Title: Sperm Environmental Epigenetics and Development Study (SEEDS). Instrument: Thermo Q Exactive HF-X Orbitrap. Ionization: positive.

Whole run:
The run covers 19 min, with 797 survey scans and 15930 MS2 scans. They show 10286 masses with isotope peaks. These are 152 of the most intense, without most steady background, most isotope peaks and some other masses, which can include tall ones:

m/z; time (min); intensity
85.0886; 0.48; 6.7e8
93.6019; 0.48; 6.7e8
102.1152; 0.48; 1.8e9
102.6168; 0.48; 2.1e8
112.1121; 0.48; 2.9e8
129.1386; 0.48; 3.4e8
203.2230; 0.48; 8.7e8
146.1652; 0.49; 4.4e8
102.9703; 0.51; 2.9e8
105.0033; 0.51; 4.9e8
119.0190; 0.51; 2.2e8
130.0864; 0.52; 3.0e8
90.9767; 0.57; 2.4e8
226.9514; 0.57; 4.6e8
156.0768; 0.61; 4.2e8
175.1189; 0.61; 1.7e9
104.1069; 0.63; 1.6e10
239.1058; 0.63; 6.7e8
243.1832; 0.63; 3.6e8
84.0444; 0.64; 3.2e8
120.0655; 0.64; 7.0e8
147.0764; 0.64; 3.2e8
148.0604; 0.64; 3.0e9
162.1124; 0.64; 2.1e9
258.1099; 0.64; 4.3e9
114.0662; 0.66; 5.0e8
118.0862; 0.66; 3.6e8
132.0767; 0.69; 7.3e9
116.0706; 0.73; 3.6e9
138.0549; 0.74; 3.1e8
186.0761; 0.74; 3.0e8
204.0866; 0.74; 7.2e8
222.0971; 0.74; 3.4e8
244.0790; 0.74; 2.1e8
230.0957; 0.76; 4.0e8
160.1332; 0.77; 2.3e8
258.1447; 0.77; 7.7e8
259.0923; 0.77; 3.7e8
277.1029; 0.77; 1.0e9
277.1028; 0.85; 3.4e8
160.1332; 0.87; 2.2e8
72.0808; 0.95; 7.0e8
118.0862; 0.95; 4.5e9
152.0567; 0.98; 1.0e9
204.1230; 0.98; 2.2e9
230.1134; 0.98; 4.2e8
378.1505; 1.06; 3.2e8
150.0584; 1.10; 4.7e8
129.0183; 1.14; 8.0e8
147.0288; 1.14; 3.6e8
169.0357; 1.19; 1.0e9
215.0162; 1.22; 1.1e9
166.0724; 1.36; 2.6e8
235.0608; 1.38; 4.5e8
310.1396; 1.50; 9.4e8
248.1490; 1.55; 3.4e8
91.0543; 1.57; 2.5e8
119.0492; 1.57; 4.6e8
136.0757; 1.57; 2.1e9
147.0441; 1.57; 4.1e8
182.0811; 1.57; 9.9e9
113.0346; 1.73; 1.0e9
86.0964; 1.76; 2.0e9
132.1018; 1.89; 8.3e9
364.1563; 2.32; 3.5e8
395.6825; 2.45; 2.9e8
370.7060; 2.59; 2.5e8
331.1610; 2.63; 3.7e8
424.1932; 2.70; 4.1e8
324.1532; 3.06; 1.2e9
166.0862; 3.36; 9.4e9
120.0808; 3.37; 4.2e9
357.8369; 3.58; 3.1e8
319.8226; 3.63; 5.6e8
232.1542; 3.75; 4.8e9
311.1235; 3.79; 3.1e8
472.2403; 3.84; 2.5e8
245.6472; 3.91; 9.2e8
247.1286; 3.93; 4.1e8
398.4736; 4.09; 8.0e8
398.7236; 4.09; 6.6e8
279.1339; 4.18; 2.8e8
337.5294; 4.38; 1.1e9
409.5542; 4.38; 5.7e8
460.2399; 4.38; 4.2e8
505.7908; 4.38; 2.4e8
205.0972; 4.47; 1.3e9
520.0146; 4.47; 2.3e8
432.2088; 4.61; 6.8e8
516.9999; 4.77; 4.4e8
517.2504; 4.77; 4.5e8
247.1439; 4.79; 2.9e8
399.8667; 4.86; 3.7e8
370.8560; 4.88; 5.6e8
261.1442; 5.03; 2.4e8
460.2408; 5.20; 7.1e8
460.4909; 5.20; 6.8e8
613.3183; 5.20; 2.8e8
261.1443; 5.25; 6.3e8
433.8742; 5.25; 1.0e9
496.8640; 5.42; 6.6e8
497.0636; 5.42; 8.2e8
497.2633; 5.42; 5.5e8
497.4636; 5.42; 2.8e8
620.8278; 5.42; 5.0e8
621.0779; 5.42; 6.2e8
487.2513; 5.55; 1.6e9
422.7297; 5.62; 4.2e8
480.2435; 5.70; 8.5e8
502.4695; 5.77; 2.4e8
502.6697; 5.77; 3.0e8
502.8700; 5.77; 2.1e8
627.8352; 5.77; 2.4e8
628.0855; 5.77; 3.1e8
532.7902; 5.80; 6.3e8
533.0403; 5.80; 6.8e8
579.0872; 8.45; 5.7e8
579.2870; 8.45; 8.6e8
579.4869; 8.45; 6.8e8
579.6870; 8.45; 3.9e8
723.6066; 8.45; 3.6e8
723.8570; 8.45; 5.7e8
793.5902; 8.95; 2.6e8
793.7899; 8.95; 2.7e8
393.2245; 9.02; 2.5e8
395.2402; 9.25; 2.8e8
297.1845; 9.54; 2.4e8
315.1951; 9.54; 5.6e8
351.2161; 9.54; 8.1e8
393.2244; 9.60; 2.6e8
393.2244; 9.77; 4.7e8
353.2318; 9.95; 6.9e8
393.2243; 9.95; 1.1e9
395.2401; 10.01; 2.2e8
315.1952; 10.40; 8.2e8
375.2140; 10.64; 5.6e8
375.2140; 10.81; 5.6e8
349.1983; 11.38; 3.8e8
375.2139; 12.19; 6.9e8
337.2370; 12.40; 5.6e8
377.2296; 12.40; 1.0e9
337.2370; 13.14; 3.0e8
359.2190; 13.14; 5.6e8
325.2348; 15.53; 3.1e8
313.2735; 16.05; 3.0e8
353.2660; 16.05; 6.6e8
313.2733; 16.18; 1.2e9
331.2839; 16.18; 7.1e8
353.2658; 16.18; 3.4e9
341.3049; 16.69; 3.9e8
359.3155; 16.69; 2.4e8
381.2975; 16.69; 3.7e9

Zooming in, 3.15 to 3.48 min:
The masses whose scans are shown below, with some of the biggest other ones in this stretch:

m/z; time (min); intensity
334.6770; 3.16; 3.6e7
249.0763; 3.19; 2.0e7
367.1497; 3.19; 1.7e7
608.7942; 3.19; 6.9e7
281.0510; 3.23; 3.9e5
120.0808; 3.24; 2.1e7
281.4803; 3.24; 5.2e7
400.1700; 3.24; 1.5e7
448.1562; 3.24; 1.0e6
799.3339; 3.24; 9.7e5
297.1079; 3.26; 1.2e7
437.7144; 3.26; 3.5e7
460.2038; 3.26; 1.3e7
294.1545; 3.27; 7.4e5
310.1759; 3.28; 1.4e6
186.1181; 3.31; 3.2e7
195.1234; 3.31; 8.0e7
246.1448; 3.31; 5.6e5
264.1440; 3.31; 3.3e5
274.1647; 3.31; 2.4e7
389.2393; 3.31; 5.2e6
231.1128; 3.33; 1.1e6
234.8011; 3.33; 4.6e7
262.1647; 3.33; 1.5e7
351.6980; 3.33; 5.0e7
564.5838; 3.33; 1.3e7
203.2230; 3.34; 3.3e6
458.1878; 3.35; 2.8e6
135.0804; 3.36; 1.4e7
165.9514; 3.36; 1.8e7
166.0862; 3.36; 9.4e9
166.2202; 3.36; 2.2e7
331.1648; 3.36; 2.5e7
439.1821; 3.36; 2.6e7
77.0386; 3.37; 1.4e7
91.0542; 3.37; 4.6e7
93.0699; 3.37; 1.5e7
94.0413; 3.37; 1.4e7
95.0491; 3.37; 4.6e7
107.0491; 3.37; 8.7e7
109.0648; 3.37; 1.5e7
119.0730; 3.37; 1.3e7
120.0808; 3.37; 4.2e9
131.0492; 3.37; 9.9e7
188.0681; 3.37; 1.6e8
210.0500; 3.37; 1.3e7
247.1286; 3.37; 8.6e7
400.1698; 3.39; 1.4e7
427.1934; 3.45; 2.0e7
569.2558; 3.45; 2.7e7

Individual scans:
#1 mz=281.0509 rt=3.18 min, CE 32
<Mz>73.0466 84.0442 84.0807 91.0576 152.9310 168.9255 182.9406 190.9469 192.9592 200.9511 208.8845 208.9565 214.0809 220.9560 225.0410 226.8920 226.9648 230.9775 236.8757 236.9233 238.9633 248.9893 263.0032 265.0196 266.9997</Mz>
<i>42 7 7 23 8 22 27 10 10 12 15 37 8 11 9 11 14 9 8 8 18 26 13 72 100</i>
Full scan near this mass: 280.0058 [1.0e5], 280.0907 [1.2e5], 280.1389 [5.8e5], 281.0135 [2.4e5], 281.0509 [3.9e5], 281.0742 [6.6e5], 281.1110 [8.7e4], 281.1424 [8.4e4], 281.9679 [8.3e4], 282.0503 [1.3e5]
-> Likely metal adduct ion. Estimated probability 0.66. The spectrum may be mixed.

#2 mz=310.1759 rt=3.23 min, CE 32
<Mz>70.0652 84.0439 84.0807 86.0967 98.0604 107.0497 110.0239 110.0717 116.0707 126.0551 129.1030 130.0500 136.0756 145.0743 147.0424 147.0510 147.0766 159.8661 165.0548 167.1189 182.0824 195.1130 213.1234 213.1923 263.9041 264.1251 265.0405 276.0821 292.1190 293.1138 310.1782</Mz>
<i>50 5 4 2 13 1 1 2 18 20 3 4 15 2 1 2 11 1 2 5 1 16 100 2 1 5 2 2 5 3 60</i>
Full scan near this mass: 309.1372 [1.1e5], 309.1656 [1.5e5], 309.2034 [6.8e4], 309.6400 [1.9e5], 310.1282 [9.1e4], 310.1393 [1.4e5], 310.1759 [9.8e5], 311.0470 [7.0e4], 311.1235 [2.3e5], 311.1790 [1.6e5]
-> [M+H]+ of C15H23N3O4; probably Pro-Pro-Pro, O=C(O)C1CCCN1C(=O)C1CCCN1C(=O)C1CCCN1 or a near isomer. Estimated probability 0.76.
Annotated peaks:
  310.1782 C15H24N3O4+ precursor
  213.1234 C10H17N2O3+ (C5H7NO lost)
  195.1130 C10H15N2O2+
  167.1189 C9H15N2O+
  147.0766 C5H11N2O3+
  136.0756 C8H10NO+
  130.0500 C5H8NO3+
  126.0551 C6H8NO2+
  116.0707 C5H10NO2+
  98.0604 C5H8NO+
  84.0807 C5H10N+
  84.0439 C4H6NO+
  70.0652 C4H8N+

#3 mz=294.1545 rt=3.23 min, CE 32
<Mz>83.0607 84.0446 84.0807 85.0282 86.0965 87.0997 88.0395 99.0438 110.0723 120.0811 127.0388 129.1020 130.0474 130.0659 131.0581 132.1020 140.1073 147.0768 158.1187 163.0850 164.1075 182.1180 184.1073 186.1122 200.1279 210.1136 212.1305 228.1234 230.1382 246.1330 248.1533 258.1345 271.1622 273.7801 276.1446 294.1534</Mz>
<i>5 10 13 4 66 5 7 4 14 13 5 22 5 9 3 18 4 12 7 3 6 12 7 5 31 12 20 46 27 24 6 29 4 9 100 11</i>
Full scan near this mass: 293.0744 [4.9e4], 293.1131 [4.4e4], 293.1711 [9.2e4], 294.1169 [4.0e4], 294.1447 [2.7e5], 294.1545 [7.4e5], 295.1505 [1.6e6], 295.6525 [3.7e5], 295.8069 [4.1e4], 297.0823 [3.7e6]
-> Tentatively CC(C)CC(NC(C=O)C(O)C(O)C(O)CO)C(=O)O or a related isomer (C12H23NO7, [M+H]+). Estimated probability 0.50.
Annotated peaks:
  294.1534 C12H24NO7+ precursor
  276.1446 C12H22NO6+ (H2O lost)
  258.1345 C12H20NO5+ (2 H2O lost)
  246.1330 C11H20NO5+ (CH4O2 lost)
  230.1382 C11H20NO4+ (CH2O2 + H2O lost)
  228.1234 C11H18NO4+
  210.1136 C11H16NO3+
  200.1279 C10H18NO3+ (C2H6O4 lost)
  186.1122 C9H16NO3+
  182.1180 C10H16NO2+
  164.1075 C10H14NO+
  140.1073 C8H14NO+
  132.1020 C6H14NO2+
  130.0659 C9H8N+
  127.0388 C6H7O3+
  120.0811 C8H10N+
  88.0395 C3H6NO2+
  86.0965 C5H12N+
  84.0807 C5H10N+
  84.0446 C4H6NO+

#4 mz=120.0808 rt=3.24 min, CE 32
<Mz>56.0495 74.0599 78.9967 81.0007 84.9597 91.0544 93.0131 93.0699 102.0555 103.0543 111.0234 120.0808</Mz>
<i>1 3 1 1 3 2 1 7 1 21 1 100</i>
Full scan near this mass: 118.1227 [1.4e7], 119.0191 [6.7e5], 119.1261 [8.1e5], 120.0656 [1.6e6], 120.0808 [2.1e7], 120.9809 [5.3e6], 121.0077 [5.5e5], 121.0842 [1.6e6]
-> The ion is C8H10N+. Possibly formed in the source. Estimated probability 1.00.
Annotated peaks:
  120.0808 C8H10N+ precursor
  103.0543 C8H7+ (NH3 lost)
  93.0699 C7H9+ (HCN lost)
  91.0544 C7H7+ (CH3N lost)
  56.0495 C3H6N+ (C5H4 lost)

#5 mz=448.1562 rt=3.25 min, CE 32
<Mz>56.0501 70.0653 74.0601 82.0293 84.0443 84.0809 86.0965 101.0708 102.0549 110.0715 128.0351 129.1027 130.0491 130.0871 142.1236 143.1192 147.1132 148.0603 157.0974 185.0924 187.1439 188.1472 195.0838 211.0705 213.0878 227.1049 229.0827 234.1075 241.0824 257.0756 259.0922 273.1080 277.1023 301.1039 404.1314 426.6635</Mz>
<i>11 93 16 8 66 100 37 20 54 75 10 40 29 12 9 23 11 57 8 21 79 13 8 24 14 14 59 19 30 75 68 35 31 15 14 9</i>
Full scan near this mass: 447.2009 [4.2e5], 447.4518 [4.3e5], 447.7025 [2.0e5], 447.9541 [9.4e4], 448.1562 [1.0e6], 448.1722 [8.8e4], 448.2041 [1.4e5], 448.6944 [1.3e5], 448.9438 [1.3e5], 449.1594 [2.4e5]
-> Ion C17H26N3O11+, likely [M+H]+ of C17H25N3O11; structure open. This scan alone may not settle the call. Estimated probability 0.90. The spectrum may be mixed.
Annotated peaks:
  301.1039 C12H17N2O7+
  277.1023 C10H17N2O7+
  273.1080 C11H17N2O6+
  259.0922 C10H15N2O6+
  241.0824 C10H13N2O5+
  229.0827 C9H13N2O5+
  227.1049 C13H13N3O+•
  213.0878 C9H13N2O4+
  211.0705 C9H11N2O4+
  187.1439 C9H19N2O2+
  185.0924 C8H13N2O3+
  157.0974 C7H13N2O2+
  148.0603 C5H10NO4+
  147.1132 C6H15N2O2+
  142.1236 C8H16NO+
  130.0871 C6H12NO2+
  130.0491 C5H8NO3+
  129.1027 C6H13N2O+
  128.0351 C5H6NO3+
  110.0715 C5H8N3+
  102.0549 C4H8NO2+
  101.0708 C4H9N2O+
  86.0965 C5H12N+
  84.0809 C5H10N+
  84.0443 C4H6NO+
  82.0293 C4H4NO+
  74.0601 C3H8NO+
  70.0653 C4H8N+
  56.0501 C3H6N+

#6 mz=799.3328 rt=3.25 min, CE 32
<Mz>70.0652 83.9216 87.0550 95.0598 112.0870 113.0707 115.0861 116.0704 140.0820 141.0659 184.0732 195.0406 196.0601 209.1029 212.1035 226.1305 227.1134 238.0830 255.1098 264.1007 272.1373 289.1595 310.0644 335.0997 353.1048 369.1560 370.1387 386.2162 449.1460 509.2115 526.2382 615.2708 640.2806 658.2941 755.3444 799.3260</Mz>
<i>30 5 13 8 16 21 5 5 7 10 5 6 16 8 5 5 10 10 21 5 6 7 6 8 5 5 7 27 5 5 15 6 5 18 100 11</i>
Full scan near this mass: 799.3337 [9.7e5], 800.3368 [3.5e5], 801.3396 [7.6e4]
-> Mass differences fit CO2 to 755.3444. Low-mass fragments fit 141.0659 C6H9N2O2+, 140.0820 C6H10N3O+, 116.0704 C5H10NO2+, 115.0861 C5H11N2O+, 113.0707 C5H9N2O+, 112.0870 C5H10N3+, 87.0550 C3H7N2O+, 70.0652 C4H8N+.

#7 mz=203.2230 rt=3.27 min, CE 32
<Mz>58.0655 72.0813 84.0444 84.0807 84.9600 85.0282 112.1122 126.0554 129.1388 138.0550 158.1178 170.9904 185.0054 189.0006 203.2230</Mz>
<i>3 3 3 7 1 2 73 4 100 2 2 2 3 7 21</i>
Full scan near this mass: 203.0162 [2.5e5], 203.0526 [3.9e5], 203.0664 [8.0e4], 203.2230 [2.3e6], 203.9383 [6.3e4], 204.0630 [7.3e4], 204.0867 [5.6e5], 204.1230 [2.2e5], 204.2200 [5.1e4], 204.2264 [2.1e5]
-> [M+H]+ of Spermine (C10H26N4); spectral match. NCCCNCCCCNCCCN Regioisomers cannot be ruled out by MS2.
Annotated peaks:
  203.2230 C10H27N4+ precursor
  129.1388 C7H17N2+ (*CCCCNCCCN)
  84.0807 C5H10N+
  72.0813 C4H10N+
  58.0655 C3H8N+

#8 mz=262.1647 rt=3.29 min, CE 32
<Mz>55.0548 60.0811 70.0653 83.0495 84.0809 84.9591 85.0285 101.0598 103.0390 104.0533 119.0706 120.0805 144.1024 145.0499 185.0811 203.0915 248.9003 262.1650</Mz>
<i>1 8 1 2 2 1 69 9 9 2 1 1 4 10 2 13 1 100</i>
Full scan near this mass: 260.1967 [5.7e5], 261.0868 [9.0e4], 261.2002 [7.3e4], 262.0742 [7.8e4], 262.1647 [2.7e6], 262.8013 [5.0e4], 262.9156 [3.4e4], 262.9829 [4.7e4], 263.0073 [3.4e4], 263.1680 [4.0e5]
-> [M+H]+ of CAR 5:0;O, C12H23NO5 (rule-based lipid annotation). The places of the oxygens and of any double bond are not determined.
Annotated peaks:
  262.1650 C12H24NO5+ precursor
  203.0915 C9H15O5+ (C3H9N lost)
  145.0499 C6H9O4+
  144.1024 C7H14NO2+
  103.0390 C4H7O3+
  101.0598 C5H9O2+
  85.0285 C4H5O2+
  60.0811 C3H10N+

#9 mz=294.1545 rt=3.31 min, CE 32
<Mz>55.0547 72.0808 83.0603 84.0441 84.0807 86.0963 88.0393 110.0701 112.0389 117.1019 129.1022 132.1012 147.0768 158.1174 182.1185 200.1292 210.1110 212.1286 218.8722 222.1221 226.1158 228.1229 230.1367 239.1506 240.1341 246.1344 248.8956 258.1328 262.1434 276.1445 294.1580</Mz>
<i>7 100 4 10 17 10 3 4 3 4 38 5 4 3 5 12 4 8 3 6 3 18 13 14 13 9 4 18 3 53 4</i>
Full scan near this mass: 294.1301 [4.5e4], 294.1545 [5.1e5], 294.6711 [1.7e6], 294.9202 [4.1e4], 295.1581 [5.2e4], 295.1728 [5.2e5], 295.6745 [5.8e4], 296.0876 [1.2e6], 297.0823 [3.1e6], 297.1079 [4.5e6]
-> Ion C12H24NO7+, likely [M+H]+ of C12H23NO7; structure open. Estimated probability 0.79. The spectrum may be mixed.
Annotated peaks:
  294.1580 C12H24NO7+ precursor
  276.1445 C12H22NO6+ (H2O lost)
  258.1328 C12H20NO5+ (2 H2O lost)
  246.1344 C11H20NO5+ (CH4O2 lost)
  228.1229 C11H18NO4+
  212.1286 C11H18NO3+
  200.1292 C10H18NO3+ (C2H6O4 lost)
  182.1185 C10H16NO2+
  132.1012 C6H14NO2+
  86.0963 C5H12N+
  84.0807 C5H10N+
  84.0441 C4H6NO+
  72.0808 C4H10N+
  55.0547 C4H7+

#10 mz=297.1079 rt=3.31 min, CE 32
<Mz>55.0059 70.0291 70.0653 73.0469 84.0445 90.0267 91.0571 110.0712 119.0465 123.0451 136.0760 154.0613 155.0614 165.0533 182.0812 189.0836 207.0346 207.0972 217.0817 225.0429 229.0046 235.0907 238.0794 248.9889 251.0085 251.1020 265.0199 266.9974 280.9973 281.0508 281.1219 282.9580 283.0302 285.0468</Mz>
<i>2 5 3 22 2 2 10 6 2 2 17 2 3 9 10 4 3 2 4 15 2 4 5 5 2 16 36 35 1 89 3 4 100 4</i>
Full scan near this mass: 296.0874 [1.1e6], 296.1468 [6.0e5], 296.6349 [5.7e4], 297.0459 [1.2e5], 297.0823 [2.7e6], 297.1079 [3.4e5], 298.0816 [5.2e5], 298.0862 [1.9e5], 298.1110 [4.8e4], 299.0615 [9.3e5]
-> Likely siloxane background ion. Estimated probability 0.95. The spectrum may be mixed.

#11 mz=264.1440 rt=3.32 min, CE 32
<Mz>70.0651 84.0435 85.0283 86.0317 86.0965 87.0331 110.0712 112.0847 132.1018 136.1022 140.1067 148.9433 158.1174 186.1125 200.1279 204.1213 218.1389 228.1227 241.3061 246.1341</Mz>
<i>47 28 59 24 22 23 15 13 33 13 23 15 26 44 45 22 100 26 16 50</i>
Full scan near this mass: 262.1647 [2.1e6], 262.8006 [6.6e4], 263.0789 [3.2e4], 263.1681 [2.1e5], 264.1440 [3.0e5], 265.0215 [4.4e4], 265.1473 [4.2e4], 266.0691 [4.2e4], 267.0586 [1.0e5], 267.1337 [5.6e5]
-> Tentative composition C11H22NO6+. Estimated probability 0.80. Class: Carboxylic acids and derivatives.
Annotated peaks:
  246.1341 C11H20NO5+ (H2O lost)
  228.1227 C11H18NO4+ (2 H2O lost)
  218.1389 C10H20NO4+ (CH2O2 lost)
  200.1279 C10H18NO3+ (CH2O2 + H2O lost)
  186.1125 C9H16NO3+ (C2H6O3 lost)
  158.1174 C8H16NO2+
  140.1067 C8H14NO+
  132.1018 C6H14NO2+
  86.0965 C5H12N+
  85.0283 C4H5O2+
  84.0435 C4H6NO+
  70.0651 C4H8N+

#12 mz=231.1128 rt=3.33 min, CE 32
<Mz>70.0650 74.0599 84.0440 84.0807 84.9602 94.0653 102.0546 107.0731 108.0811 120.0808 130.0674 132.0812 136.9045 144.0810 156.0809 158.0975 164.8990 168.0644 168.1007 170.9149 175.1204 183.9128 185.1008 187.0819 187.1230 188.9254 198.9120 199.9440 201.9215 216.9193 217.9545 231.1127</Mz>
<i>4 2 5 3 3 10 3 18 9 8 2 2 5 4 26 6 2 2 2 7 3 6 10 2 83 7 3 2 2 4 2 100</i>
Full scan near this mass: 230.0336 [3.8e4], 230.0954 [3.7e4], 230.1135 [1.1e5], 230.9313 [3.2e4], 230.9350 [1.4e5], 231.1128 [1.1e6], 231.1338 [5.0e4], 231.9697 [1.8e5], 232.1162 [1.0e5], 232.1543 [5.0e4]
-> Tentative composition C13H15N2O2+. Estimated probability 0.72.
Annotated peaks:
  231.1127 C13H15N2O2+ precursor
  187.1230 C12H15N2+ (CO2 lost)
  158.0975 C11H12N+ (C2H3NO2 lost)
  156.0809 C11H10N+ (C2H5NO2 lost)
  144.0810 C10H10N+ (C3H5NO2 lost)
  120.0808 C8H10N+
  108.0811 C7H10N+
  107.0731 C7H9N+•
  94.0653 C6H8N+
  84.0807 C5H10N+
  84.0440 C4H6NO+
  70.0650 C4H8N+

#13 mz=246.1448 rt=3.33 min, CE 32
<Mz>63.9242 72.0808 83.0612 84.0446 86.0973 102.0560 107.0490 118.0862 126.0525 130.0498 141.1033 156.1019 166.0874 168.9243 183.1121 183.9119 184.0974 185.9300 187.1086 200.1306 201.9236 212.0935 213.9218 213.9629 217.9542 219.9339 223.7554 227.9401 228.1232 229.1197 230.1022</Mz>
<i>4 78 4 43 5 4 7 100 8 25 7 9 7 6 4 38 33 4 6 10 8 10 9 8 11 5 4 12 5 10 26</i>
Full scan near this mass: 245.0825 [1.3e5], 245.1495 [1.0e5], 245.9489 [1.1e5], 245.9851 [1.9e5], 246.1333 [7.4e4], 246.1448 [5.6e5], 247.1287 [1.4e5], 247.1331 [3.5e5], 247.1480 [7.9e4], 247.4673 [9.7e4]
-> The ion is C10H20N3O4+. Estimated probability 0.99. Class: Carboxylic acids and derivatives.
Annotated peaks:
  187.1086 C8H15N2O3+ (C2H5NO lost)
  184.0974 C9H14NO3+ (CH6N2O lost)
  183.1121 C9H15N2O2+ (CH5NO2 lost)
  156.1019 C8H14NO2+ (C2H6N2O2 lost)
  141.1033 C7H13N2O+
  130.0498 C5H8NO3+
  118.0862 C5H12NO2+
  107.0490 C7H7O+
  86.0973 C5H12N+
  84.0446 C4H6NO+
  72.0808 C4H10N+

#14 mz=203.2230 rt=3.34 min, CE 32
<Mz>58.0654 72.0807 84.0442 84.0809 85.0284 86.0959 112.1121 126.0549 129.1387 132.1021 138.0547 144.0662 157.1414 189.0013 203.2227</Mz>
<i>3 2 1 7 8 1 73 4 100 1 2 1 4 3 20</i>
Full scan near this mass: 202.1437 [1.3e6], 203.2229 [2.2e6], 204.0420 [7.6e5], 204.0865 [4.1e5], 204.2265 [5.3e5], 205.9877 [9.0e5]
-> Putatively Spermine (C10H26N4, [M+H]+): NCCCNCCCCNCCCN. Belongs to Organonitrogen compounds.
Annotated peaks:
  203.2227 C10H27N4+ precursor
  129.1387 C7H17N2+ (*CCCCNCCCN)
  84.0809 C5H10N+
  72.0807 C4H10N+
  58.0654 C3H8N+

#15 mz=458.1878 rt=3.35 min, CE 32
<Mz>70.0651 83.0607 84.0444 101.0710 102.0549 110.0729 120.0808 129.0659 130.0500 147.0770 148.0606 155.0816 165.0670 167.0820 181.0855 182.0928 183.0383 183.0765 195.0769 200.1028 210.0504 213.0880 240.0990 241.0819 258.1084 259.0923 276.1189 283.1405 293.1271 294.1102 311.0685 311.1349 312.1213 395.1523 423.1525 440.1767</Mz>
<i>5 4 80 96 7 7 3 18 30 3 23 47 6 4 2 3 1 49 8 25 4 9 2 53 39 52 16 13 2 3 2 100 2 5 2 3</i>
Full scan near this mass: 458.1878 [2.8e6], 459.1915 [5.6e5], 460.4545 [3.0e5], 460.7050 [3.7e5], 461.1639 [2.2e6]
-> Tentative composition C18H28N5O9+. Estimated probability 0.83.
Annotated peaks:
  283.1405 C12H19N4O4+
  276.1189 C10H18N3O6+
  259.0923 C10H15N2O6+
  258.1084 C10H16N3O5+
  241.0819 C10H13N2O5+
  213.0880 C9H13N2O4+
  200.1028 C8H14N3O3+
  195.0769 C9H11N2O3+
  183.0765 C8H11N2O3+
  155.0816 C7H11N2O2+
  148.0606 C5H10NO4+
  130.0500 C5H8NO3+
  129.0659 C5H9N2O2+
  102.0549 C4H8NO2+
  101.0710 C4H9N2O+
  84.0444 C4H6NO+
  83.0607 C4H7N2+
  70.0651 C4H8N+

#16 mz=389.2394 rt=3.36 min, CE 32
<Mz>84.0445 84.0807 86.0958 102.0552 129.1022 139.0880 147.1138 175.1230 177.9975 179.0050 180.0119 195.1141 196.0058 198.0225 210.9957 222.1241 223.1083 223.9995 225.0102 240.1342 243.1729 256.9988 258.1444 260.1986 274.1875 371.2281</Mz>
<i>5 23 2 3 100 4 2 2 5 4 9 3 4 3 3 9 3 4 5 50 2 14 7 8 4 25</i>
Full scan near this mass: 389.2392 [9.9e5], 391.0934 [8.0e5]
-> Ion C17H33N4O6+, likely [M+H]+ of C17H32N4O6; structure open. Estimated probability 1.00. Class: Polypeptides.
Annotated peaks:
  371.2281 C17H31N4O5+ (H2O lost)
  258.1444 C11H20N3O4+
  240.1342 C11H18N3O3+
  129.1022 C6H13N2O+
  84.0807 C5H10N+
  84.0445 C4H6NO+

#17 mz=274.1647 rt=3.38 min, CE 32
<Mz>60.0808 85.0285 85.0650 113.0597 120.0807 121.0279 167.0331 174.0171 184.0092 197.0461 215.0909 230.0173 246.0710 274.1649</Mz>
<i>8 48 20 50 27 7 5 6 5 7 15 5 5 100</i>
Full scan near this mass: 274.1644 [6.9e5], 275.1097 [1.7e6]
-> Tentatively the lipid CAR 6:1;O (C13H23NO5, [M+H]+). Estimated probability 0.57.
Annotated peaks:
  274.1649 C13H24NO5+ precursor
  215.0909 C10H15O5+ (C3H9N lost)
  121.0279 C7H5O2+
  120.0807 C8H10N+
  113.0597 C6H9O2+
  85.0650 C5H9O+
  85.0285 C4H5O2+
  60.0808 C3H10N+

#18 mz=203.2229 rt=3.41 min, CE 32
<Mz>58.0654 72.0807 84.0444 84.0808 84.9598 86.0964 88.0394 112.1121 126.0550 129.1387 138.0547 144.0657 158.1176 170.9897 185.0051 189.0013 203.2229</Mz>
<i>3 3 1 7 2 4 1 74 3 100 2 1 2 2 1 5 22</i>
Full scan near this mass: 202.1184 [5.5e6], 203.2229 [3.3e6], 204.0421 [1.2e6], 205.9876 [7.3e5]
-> [M+H]+ of Spermine (C10H26N4); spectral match. C(CN)CNCCCCNCCCN.
Annotated peaks:
  203.2229 C10H27N4+ precursor
  129.1387 C7H17N2+ (*CCCCNCCCN)
  84.0808 C5H10N+
  72.0807 C4H10N+
  58.0654 C3H8N+

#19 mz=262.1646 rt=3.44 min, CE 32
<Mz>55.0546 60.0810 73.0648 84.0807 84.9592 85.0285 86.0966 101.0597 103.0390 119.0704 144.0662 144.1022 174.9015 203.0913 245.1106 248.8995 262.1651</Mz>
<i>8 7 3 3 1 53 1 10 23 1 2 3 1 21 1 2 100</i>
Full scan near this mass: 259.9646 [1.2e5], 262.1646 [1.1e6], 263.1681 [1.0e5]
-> Lipid: CAR 5:0;O (C12H23NO5, [M+H]+).
Annotated peaks:
  262.1651 C12H24NO5+ precursor
  203.0913 C9H15O5+ (C3H9N lost)
  144.1022 C7H14NO2+
  103.0390 C4H7O3+
  101.0597 C5H9O2+
  85.0285 C4H5O2+
  84.0807 C5H10N+
  73.0648 C4H9O+
  60.0810 C3H10N+
  55.0546 C4H7+

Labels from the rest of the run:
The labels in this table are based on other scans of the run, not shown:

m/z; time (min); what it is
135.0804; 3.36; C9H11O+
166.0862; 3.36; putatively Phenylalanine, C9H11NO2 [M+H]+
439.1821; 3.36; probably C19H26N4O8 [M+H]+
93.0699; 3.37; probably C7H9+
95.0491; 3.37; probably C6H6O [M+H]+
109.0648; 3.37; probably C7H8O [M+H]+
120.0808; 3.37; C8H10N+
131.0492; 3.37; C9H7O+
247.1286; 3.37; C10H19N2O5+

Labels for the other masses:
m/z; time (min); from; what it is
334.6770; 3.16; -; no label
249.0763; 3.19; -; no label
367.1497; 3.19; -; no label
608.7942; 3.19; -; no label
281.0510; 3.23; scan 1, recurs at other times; probably a metal adduct ion (perhaps background, or a peak's tail)
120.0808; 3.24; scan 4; C8H10N+
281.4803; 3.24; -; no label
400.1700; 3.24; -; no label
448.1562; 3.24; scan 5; probably C17H25N3O11 [M+H]+ (the spectrum may be mixed)
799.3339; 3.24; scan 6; no label
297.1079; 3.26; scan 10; probably a siloxane background ion
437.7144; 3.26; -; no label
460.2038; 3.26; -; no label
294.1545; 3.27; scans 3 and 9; tentatively CC(C)CC(NC(C=O)C(O)C(O)C(O)CO)C(=O)O or an isomer, C12H23NO7 [M+H]+
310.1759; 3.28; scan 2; likely Pro-Pro-Pro or an isomer, C15H23N3O4 [M+H]+
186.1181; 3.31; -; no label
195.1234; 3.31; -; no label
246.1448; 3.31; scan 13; C10H20N3O4+
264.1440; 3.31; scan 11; tentatively C11H22NO6+
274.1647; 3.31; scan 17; tentatively CAR 6:1;O, C13H23NO5 [M+H]+
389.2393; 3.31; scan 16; probably C17H32N4O6 [M+H]+
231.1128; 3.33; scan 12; tentatively C13H15N2O2+
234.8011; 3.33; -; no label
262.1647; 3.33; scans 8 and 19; CAR 5:0;O, C12H23NO5 [M+H]+
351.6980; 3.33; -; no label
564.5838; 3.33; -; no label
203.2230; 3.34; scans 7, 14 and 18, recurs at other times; putatively Spermine, C10H26N4 [M+H]+ (perhaps background, or a peak's tail)
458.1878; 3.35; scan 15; tentatively C18H28N5O9+
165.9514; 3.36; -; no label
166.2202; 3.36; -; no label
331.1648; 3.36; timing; probably [2M+H]+ of the molecule that gives 166.0862 (putatively Phenylalanine)
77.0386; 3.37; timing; probably [M+H-H2O]+ of the molecule that gives 95.0491 (C6H6O)
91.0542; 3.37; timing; probably [M+H-H2O]+ of the molecule that gives 109.0648 (C7H8O)
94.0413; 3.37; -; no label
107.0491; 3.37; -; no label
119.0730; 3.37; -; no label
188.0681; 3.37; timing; probably [M+Na]+ of the molecule that gives 166.0862 (putatively Phenylalanine)
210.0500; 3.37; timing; probably [M+2Na-H]+ of the molecule that gives 166.0862 (putatively Phenylalanine)
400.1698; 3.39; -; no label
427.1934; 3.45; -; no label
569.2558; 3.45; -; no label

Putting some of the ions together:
- At 3.36 min, 4 masses probably come from one molecule, putatively Phenylalanine (C9H11NO2): 166.0862 [M+H]+, 188.0681 [M+Na]+, 210.0500 [M+2Na-H]+ and 331.1648 [2M+H]+.
- At 3.37 min, 2 masses probably come from one molecule, C6H6O: 95.0491 [M+H]+ and 77.0386 [M+H-H2O]+.
- At 3.37 min, 2 masses probably come from one molecule, C7H8O: 109.0648 [M+H]+ and 91.0542 [M+H-H2O]+.